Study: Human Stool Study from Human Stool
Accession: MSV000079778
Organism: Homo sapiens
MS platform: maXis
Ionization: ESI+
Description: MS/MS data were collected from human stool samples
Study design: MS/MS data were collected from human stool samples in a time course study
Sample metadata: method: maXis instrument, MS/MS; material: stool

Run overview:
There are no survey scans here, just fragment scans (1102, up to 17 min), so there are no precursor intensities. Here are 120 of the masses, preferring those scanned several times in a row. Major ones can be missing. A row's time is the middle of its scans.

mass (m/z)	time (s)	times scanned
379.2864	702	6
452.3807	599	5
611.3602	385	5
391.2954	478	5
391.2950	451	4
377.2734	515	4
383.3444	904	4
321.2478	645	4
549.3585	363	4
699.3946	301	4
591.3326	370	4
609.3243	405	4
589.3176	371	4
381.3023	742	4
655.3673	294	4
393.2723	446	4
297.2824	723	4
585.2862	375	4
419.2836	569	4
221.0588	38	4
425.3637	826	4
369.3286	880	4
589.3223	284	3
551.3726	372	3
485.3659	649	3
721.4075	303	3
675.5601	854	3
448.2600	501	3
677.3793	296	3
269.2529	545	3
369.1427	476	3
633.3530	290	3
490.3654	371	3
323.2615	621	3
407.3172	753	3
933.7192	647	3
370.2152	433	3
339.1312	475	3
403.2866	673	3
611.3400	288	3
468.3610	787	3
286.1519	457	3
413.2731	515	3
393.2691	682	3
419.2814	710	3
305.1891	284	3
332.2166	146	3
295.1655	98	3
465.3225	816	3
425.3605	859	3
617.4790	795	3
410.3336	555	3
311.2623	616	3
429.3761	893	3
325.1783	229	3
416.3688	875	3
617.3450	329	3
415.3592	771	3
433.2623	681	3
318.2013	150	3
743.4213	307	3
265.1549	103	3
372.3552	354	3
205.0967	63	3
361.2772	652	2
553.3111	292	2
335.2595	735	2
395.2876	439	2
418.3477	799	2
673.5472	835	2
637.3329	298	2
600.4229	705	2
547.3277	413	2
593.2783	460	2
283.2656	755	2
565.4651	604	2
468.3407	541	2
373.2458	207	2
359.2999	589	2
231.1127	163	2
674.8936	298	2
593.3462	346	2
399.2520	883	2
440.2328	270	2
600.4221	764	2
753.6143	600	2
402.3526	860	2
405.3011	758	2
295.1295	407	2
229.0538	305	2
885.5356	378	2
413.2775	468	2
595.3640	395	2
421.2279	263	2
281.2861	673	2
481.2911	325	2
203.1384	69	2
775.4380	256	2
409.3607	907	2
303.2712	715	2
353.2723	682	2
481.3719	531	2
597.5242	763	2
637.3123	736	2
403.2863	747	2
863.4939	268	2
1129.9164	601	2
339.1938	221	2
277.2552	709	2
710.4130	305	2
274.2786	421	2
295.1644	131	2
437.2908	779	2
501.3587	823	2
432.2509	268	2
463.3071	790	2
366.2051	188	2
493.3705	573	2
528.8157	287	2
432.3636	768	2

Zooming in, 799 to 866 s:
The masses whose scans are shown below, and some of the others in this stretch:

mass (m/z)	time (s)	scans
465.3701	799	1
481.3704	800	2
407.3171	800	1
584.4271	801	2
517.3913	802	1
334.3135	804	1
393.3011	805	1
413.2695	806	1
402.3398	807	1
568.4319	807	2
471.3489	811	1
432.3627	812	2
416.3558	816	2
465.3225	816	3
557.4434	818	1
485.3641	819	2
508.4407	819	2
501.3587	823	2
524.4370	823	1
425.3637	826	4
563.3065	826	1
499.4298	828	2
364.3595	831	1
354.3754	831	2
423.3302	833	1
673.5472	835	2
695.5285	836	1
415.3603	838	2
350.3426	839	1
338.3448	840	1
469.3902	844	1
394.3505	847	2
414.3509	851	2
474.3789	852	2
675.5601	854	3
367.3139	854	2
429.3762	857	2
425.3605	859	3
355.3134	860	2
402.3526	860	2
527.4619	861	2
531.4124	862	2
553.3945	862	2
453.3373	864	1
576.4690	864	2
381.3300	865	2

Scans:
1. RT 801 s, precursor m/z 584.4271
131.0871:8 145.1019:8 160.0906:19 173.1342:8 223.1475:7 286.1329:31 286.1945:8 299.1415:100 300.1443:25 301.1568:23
No formula scored well. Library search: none.

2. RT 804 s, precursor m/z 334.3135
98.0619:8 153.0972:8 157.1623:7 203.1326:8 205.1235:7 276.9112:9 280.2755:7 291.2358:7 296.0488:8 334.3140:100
Ion formula probably C22H40NO+. This scan alone may not settle the call.

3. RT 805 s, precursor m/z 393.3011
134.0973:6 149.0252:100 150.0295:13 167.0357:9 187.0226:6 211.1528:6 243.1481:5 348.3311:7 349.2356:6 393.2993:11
Ion formula probably C22H42NaO4+. This scan alone may not settle the call. Some main peaks are unassigned, so the spectrum may be mixed.

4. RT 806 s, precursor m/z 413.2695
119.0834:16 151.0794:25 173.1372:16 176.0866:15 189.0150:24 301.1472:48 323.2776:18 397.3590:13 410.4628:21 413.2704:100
Ion formula probably C24H38NaO4+. This scan alone may not settle the call. Some main peaks are unassigned, so the spectrum may be mixed.

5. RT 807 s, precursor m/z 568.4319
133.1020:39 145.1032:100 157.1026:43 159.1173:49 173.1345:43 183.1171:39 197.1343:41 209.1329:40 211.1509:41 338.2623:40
No formula scored well. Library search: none.

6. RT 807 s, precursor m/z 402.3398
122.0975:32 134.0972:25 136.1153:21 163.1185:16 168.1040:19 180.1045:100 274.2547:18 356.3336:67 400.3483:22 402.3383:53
Mass differences fit CH2O2 to 356.3336. Small ions: 122.0975 C8H12N+. Formula candidates: C23H48NO2S+, score 0.11. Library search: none.

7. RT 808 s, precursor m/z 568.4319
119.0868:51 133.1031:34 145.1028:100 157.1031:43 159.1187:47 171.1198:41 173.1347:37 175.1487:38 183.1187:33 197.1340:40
No formula scored well. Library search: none. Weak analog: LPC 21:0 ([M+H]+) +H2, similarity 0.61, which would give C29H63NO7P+.

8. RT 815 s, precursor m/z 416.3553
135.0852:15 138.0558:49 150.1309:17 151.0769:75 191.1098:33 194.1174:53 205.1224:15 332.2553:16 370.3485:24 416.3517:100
Mass differences fit CH2O2 to 370.3485. Formula candidates: C27H46NO2+, score 0.35; C24H50NO2S+, score 0.17. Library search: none.

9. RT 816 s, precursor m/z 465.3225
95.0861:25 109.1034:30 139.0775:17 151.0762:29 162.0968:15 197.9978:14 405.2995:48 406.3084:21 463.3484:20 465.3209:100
Mass differences fit C2H4O2 to 405.2995. Small ions: 95.0861 C7H11+. No formula scored well. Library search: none.

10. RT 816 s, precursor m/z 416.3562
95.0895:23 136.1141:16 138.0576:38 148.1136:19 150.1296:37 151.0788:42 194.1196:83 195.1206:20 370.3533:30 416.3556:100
Mass differences fit CH2O2 to 370.3533. Small ions: 150.1296 C10H16N+. Formula candidates: C24H50NO2S+, score 0.17. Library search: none.

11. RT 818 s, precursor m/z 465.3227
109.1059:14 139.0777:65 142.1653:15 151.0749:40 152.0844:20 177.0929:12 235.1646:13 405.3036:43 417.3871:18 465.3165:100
Mass differences fit C2H4O2 to 405.3036. No formula scored well. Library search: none.

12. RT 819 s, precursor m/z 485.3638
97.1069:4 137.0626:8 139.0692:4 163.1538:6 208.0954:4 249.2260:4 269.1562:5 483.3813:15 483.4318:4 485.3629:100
Small ions: 163.1538 C6H19N4O+. No formula scored well. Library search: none.

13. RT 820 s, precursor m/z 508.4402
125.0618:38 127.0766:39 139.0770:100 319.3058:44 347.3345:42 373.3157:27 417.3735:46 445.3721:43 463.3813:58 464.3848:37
Mass differences fit C2H7N to 463.3813, C3H9NO2 to 417.3735. Formula candidates: C31H58NO4+, score 0.13. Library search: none.

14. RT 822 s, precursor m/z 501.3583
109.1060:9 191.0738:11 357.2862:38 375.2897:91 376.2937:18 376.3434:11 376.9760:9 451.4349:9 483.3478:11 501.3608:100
Mass differences fit H2O to 483.3478. No formula scored well. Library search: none.

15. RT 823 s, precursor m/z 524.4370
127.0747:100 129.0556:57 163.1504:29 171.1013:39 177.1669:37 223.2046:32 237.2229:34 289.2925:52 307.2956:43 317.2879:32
No formula scored well. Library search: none.

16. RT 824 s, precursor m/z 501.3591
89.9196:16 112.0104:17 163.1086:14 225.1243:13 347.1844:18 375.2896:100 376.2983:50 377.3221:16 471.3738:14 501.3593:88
No formula scored well. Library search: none.

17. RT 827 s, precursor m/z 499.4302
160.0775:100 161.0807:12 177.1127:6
Tentatively N-behenoyl-5-hydroxytryptamide, CCCCCCCCCCCCCCCCCCCCCC(=O)NCCc1c[nH]c2ccc(O)cc12 or a related isomer (C32H54N2O2, [M+H]+). Confidence 0.58. Class: Indoles and derivatives.
Chance of each structure for C32H54N2O2 [M+H]+:
- 0.34 N-behenoyl-5-hydroxytryptamide, CCCCCCCCCCCCCCCCCCCCCC(=O)NCCc1c[nH]c2ccc(O)cc12
- 0.66 something else
Annotated peaks:
- m/z 160.0775 C10H10NO+

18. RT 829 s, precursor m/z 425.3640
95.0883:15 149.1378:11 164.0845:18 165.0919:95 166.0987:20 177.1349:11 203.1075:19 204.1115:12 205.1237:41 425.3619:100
Formula candidates: C26H49O4+, score 0.50. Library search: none.

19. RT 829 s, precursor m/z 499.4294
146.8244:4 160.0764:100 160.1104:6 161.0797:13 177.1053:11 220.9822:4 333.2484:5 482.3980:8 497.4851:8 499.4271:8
[M+H]+ of C32H54N2O2; probably N-behenoyl-5-hydroxytryptamide, CCCCCCCCCCCCCCCCCCCCCC(=O)NCCc1c[nH]c2ccc(O)cc12 or a near isomer. Confidence 0.74.
Chance of each structure for C32H54N2O2 [M+H]+:
- 0.45 N-behenoyl-5-hydroxytryptamide, CCCCCCCCCCCCCCCCCCCCCC(=O)NCCc1c[nH]c2ccc(O)cc12
- 0.03 CCCCCCCCCCCCCCCCCCCCCC(=O)NCCc1c[nH]c2cccc(O)c12 (in silico)
- 0.52 something else
Annotated peaks:
- m/z 160.0764 C10H10NO+
- m/z 160.1104 C11H14N+
- m/z 482.3980 C32H52NO2+ loss of NH3
- m/z 499.4271 C32H55N2O2+ precursor

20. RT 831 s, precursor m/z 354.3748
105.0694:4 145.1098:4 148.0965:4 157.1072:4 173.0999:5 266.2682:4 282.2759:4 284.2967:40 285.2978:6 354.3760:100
Ion formula probably C23H48NO+. Confidence 0.68.
Annotated peaks:
- m/z 282.2759 C18H36NO+ loss of C5H12
- m/z 284.2967 C18H38NO+ loss of C5H10
- m/z 354.3760 C23H48NO+ precursor

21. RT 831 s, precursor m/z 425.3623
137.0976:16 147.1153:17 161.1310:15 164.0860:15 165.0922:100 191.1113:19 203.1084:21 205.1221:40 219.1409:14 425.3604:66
No formula scored well. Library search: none.

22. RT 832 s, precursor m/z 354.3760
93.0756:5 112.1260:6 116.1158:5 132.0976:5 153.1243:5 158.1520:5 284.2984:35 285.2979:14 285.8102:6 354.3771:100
Ion formula probably C23H48NO+. This scan alone may not settle the call.

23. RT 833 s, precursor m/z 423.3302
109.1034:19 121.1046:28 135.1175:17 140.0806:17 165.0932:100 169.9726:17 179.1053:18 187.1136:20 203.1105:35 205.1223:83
Formula candidates: C26H47O2S+, score 0.55. Top candidate: [M+H]+ of C26H46O2S. If C26H47O2S+: fragment formulas: 205.1223 C13H17O2+, 203.1105 C10H19O2S+, 179.1053 C11H15O2+, 165.0932 C7H17O2S+, 135.1175 C10H15+. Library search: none.

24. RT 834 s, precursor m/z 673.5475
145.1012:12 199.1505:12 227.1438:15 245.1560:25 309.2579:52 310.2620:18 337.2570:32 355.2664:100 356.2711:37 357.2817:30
Ion C42H73O6+, likely [M+H]+ of C42H72O6; structure open. Confidence 0.91.
Chance of each structure for C42H72O6 [M+H]+:
- 0.09 CCCCCCC(O)CCCCCCCCCCC(=O)OC1CCC2(C)C(CCC3C2CC(=O)C2(C)C(C(C)CCC(=O)O)CCC32)C1 (in silico)
- 0.07 CCCCCCCCC=CCCCCCCCC(=O)OC1CCC2(C)C(C1)CC(O)C1C2CC(O)C2(C)C(C(C)CCC(=O)O)CCC12
- 0.84 something else
Annotated peaks:
- m/z 145.1012 C11H13+
- m/z 199.1505 C15H19+
- m/z 227.1438 C16H19O+
- m/z 245.1560 C16H21O2+
- m/z 309.2579 C23H33+
- m/z 337.2570 C17H37O6+
- m/z 355.2664 C24H35O2+
- m/z 357.2817 C24H37O2+

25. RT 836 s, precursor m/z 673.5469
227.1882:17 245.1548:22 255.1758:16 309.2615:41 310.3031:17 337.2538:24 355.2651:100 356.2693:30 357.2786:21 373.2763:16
Tentatively CCCCCCCCC=CCCCCCCCC(=O)OC1CCC2(C)C(C1)CC(O)C1C2CC(O)C2(C)C(C(C)CCC(=O)O)CCC12 or a related isomer (C42H72O6, [M+H]+). This scan alone may not settle the call. Confidence 0.55.
Annotated peaks:
- m/z 245.1548 C16H21O2+
- m/z 255.1758 C18H23O+
- m/z 337.2538 C24H33O+
- m/z 355.2651 C24H35O2+
- m/z 357.2786 C24H37O2+
- m/z 373.2763 C24H37O3+

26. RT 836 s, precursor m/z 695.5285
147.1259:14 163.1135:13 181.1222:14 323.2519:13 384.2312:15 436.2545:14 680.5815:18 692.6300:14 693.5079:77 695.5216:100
Elutes with scan 25, and the two masses fit one molecule, C42H72O6, as [M+H]+ there and [M+Na]+ here. The ion is then C42H72NaO6+.

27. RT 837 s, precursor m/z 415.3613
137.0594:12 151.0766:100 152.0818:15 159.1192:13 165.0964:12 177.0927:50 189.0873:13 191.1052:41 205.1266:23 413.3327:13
Ion formula probably C28H47O2+. This scan alone may not settle the call. Confidence 0.74.
Annotated peaks:
- m/z 137.0594 C8H9O2+
- m/z 151.0766 C9H11O2+
- m/z 177.0927 C11H13O2+
- m/z 191.1052 C12H15O2+

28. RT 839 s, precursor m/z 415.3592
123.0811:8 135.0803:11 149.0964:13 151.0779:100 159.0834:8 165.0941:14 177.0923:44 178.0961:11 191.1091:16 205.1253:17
Ion formula probably C28H47O2+. This scan alone may not settle the call. Some main peaks are unassigned, so the spectrum may be mixed.

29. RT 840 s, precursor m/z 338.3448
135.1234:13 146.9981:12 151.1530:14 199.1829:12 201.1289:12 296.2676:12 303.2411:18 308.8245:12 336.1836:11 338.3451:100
Ion formula probably C22H44NO+. This scan alone may not settle the call. Some main peaks are unassigned, so the spectrum may be mixed.

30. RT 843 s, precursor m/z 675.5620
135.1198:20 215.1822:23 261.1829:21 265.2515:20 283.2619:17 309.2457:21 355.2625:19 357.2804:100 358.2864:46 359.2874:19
Ion formula probably C42H75O6+. This scan alone may not settle the call. Confidence 0.69.
Annotated peaks:
- m/z 261.1829 C17H25O2+
- m/z 265.2515 C18H33O+
- m/z 283.2619 C18H35O2+
- m/z 309.2457 C19H33O3+
- m/z 355.2625 C24H35O2+
- m/z 357.2804 C24H37O2+

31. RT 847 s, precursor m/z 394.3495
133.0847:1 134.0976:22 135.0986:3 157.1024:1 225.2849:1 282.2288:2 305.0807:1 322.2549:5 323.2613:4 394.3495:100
Tentatively DODPA, CC(C)(C)CC(C)(C)c1ccc(Nc2ccc(C(C)(C)CC(C)(C)C)cc2)cc1 (C28H43N, [M+H]+). Confidence 0.51.
Chance of each structure for C28H43N [M+H]+:
- 0.51 DODPA, CC(C)(C)CC(C)(C)c1ccc(Nc2ccc(C(C)(C)CC(C)(C)C)cc2)cc1
- 0.49 something else
Annotated peaks:
- m/z 134.0976 C9H12N+
- m/z 157.1024 C12H13+
- m/z 322.2549 C23H32N+ loss of C5H12
- m/z 394.3495 C28H44N+ precursor

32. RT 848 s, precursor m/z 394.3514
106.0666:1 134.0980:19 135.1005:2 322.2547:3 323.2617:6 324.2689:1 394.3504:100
[M+H]+ of C28H43N, probably DODPA, CC(C)(C)CC(C)(C)c1ccc(Nc2ccc(C(C)(C)CC(C)(C)C)cc2)cc1. Confidence 0.71.
Chance of each structure for C28H43N [M+H]+:
- 0.71 DODPA, CC(C)(C)CC(C)(C)c1ccc(Nc2ccc(C(C)(C)CC(C)(C)C)cc2)cc1
- 0.12 CCCCCC(C)(C)c1ccc(Nc2ccc(C(C)(C)CCCCC)cc2)cc1
- 0.04 CCC(C)(C)C(C)(C)c1ccc(Nc2ccc(C(C)(C)C(C)(C)CC)cc2)cc1
- 0.13 something else
Annotated peaks:
- m/z 106.0666 C7H8N+
- m/z 134.0980 C9H12N+
- m/z 322.2547 C23H32N+ (*C(C)(C)c1ccc(Nc2ccc(C(C)(C)CC(C)(C)C)cc2)cc1)
- m/z 324.2689 C23H34N+ (*C(C)(C)c1ccc(Nc2ccc(C(C)(C)CC(C)(C)C)cc2)cc1)
- m/z 394.3504 C28H44N+ precursor

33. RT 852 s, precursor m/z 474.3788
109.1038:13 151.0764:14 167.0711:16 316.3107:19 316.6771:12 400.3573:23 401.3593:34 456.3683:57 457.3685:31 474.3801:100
Ion formula probably C26H52NO6+.

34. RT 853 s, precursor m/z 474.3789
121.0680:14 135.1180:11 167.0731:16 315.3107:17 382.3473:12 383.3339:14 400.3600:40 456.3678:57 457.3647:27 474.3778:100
Mass differences fit H2O to 456.3678. Small ions: 135.1180 C10H15+. No formula scored well. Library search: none.

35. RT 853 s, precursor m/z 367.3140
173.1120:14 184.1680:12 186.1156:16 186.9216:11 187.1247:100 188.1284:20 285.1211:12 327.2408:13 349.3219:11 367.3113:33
No formula scored well. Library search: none.

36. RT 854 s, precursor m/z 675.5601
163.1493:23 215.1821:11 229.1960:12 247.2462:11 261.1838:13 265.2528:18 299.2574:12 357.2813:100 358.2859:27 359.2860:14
Ion C42H75O6+, likely [M+H]+ of C42H74O6; structure open. This scan alone may not settle the call. Confidence 0.82.
Chance of each structure for C42H74O6 [M+H]+:
- 0.07 CCCCCCC(O)CCCCCCCCCCC(=O)OC1CCC2(C)C(CCC3C2CC(O)C2(C)C(C(C)CCC(=O)O)CCC32)C1 (in silico)
- 0.05 CCCCCCC(O)CCCCCCCCCCC(=O)OC1CCC2(C)C(C1)CC(O)C1C2CCC2(C)C(C(C)CCC(=O)O)CCC12 (in silico)
- 0.88 something else
Annotated peaks:
- m/z 163.1493 C12H19+
- m/z 229.1960 C17H25+
- m/z 261.1838 C17H25O2+
- m/z 265.2528 C18H33O+
- m/z 299.2574 C18H35O3+
- m/z 357.2813 C24H37O2+

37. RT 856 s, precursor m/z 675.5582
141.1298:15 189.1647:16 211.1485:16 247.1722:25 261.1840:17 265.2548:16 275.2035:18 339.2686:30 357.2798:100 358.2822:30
Ion C42H75O6+, likely [M+H]+ of C42H74O6; structure open. This scan alone may not settle the call. Confidence 0.82.
Chance of each structure for C42H74O6 [M+H]+:
- 0.07 CCCCCCC(O)CCCCCCCCCCC(=O)OC1CCC2(C)C(CCC3C2CC(O)C2(C)C(C(C)CCC(=O)O)CCC32)C1 (in silico)
- 0.05 CCCCCCC(O)CCCCCCCCCCC(=O)OC1CCC2(C)C(C1)CC(O)C1C2CCC2(C)C(C(C)CCC(=O)O)CCC12 (in silico)
- 0.88 something else
Annotated peaks:
- m/z 189.1647 C14H21+
- m/z 211.1485 C16H19+
- m/z 247.1722 C16H23O2+
- m/z 261.1840 C17H25O2+
- m/z 265.2548 C18H33O+
- m/z 275.2035 C18H27O2+
- m/z 339.2686 C24H35O+
- m/z 357.2798 C24H37O2+

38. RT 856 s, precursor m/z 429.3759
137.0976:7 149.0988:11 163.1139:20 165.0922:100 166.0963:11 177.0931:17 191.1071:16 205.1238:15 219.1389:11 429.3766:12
Ion formula C29H49O2+; adduct and structure open. This scan alone may not settle the call. Confidence 0.97.
Annotated peaks:
- m/z 137.0976 C9H13O+
- m/z 165.0922 C10H13O2+
- m/z 177.0931 C11H13O2+
- m/z 191.1071 C12H15O2+
- m/z 205.1238 C13H17O2+
- m/z 219.1389 C14H19O2+
- m/z 429.3766 C29H49O2+ precursor

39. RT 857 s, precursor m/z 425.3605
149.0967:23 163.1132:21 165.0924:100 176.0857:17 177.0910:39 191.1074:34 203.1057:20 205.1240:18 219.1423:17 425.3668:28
Formula candidates: C24H50NaO4+, score 0.09. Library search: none.

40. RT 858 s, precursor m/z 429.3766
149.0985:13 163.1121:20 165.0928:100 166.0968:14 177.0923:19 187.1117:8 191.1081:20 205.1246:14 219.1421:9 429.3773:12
Ion formula C29H49O2+; adduct and structure open. Confidence 0.94. Class: Prenol lipids. This scan alone may not settle the call.
Annotated peaks:
- m/z 163.1121 C11H15O+
- m/z 165.0928 C10H13O2+
- m/z 177.0923 C11H13O2+
- m/z 187.1117 C13H15O+
- m/z 191.1081 C12H15O2+
- m/z 205.1246 C13H17O2+
- m/z 429.3773 C29H49O2+ precursor

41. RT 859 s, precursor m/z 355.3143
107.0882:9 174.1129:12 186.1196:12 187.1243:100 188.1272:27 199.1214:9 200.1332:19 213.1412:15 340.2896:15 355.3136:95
Ion formula probably C24H39N2+. This scan alone may not settle the call. Confidence 0.73.
Annotated peaks:
- m/z 187.1243 C12H15N2+
- m/z 199.1214 C13H15N2+
- m/z 213.1412 C14H17N2+
- m/z 355.3136 C24H39N2+ precursor

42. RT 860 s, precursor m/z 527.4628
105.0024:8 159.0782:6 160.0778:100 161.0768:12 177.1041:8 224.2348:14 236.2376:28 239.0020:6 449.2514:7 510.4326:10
Ion formula probably C34H59N2O2+. Some main peaks are unassigned, so the spectrum may be mixed.

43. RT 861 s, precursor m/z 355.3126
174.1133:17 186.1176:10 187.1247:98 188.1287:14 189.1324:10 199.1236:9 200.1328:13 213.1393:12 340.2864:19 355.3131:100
Ion formula probably C24H39N2+. This scan alone may not settle the call. Confidence 0.76.
Annotated peaks:
- m/z 187.1247 C12H15N2+
- m/z 199.1236 C13H15N2+
- m/z 213.1393 C14H17N2+
- m/z 355.3131 C24H39N2+ precursor

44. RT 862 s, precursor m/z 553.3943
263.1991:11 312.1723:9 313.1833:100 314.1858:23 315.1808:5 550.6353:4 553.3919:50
Ion formula probably C30H58NaO5S+. Confidence 0.67.
Chance of each structure for C30H58O5S [M+Na]+:
- 0.35 Didodecyl 3,3'-sulphinylbispropionate, CCCCCCCCCCCCOC(=O)CC[S+]([O-])CCC(=O)OCCCCCCCCCCCC
- 0.65 something else

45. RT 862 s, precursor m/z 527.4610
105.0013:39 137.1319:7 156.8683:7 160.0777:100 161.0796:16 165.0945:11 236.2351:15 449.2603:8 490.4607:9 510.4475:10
Ion formula probably C34H59N2O2+. This scan alone may not settle the call. Some main peaks are unassigned, so the spectrum may be mixed.

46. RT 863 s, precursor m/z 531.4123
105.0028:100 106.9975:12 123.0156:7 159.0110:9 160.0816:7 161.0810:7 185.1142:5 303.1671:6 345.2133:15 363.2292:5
Ion formula C30H59O5S+; adduct and structure open. This scan alone may not settle the call. Some main peaks are unassigned, so the spectrum may be mixed.

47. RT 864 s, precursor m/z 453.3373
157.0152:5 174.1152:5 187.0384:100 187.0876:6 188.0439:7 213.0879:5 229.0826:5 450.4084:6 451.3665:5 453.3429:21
Ion formula probably C30H45O3+. This scan alone may not settle the call. Confidence 0.68.
Annotated peaks:
- m/z 187.0384 C11H7O3+

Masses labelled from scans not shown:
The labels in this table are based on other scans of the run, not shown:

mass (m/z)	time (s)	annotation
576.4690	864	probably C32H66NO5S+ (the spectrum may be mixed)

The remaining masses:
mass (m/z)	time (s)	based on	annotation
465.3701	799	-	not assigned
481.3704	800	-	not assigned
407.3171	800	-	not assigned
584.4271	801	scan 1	not assigned
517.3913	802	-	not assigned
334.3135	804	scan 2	tentatively C22H40NO+
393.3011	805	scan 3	tentatively C22H42NaO4+ (the spectrum may be mixed)
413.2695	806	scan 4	tentatively C24H38NaO4+ (the spectrum may be mixed)
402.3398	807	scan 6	not assigned
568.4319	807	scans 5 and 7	not assigned
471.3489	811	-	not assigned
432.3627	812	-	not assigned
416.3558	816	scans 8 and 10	not assigned
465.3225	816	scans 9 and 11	not assigned
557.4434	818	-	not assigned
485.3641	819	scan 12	not assigned
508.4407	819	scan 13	not assigned
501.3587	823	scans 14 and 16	not assigned
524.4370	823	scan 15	not assigned
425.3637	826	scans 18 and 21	not assigned
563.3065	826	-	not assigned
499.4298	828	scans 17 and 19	likely N-behenoyl-5-hydroxytryptamide or an isomer, C32H54N2O2 [M+H]+
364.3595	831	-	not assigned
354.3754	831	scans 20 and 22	tentatively C23H48NO+
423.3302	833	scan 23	not assigned
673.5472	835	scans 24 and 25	tentatively CCCCCCCCC=CCCCCCCCC(=O)OC1CCC2(C)C(C1)CC(O)C1C2CC(O)C2(C)C(C(C)CCC(=O)O)CCC12 or an isomer, C42H72O6 [M+H]+
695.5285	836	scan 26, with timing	probably [M+Na]+ of the molecule that gives 673.5472 (C42H72O6)
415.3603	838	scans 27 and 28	tentatively C28H47O2+
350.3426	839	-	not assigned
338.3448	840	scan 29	tentatively C22H44NO+ (the spectrum may be mixed)
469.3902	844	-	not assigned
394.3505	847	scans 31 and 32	likely DODPA, C28H43N [M+H]+, usually a lab contaminant
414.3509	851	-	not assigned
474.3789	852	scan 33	tentatively C26H52NO6+
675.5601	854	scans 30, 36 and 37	probably C42H74O6 [M+H]+
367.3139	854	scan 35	not assigned
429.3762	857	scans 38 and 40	probably C29H49O2+
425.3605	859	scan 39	not assigned
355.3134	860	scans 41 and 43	tentatively C24H39N2+
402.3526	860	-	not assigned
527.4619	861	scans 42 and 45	tentatively C34H59N2O2+ (the spectrum may be mixed)
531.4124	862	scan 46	probably C30H59O5S+ (the spectrum may be mixed)
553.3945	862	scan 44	tentatively C30H58NaO5S+
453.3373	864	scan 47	tentatively C30H45O3+
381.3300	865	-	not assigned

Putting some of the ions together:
- At 835 s, 2 masses probably come from one molecule, tentatively CCCCCCCCC=CCCCCCCCC(=O)OC1CCC2(C)C(C1)CC(O)C1C2CC(O)C2(C)C(C(C)CCC(=O)O)CCC12 or an isomer (C42H72O6): 673.5472 [M+H]+ and 695.5285 [M+Na]+.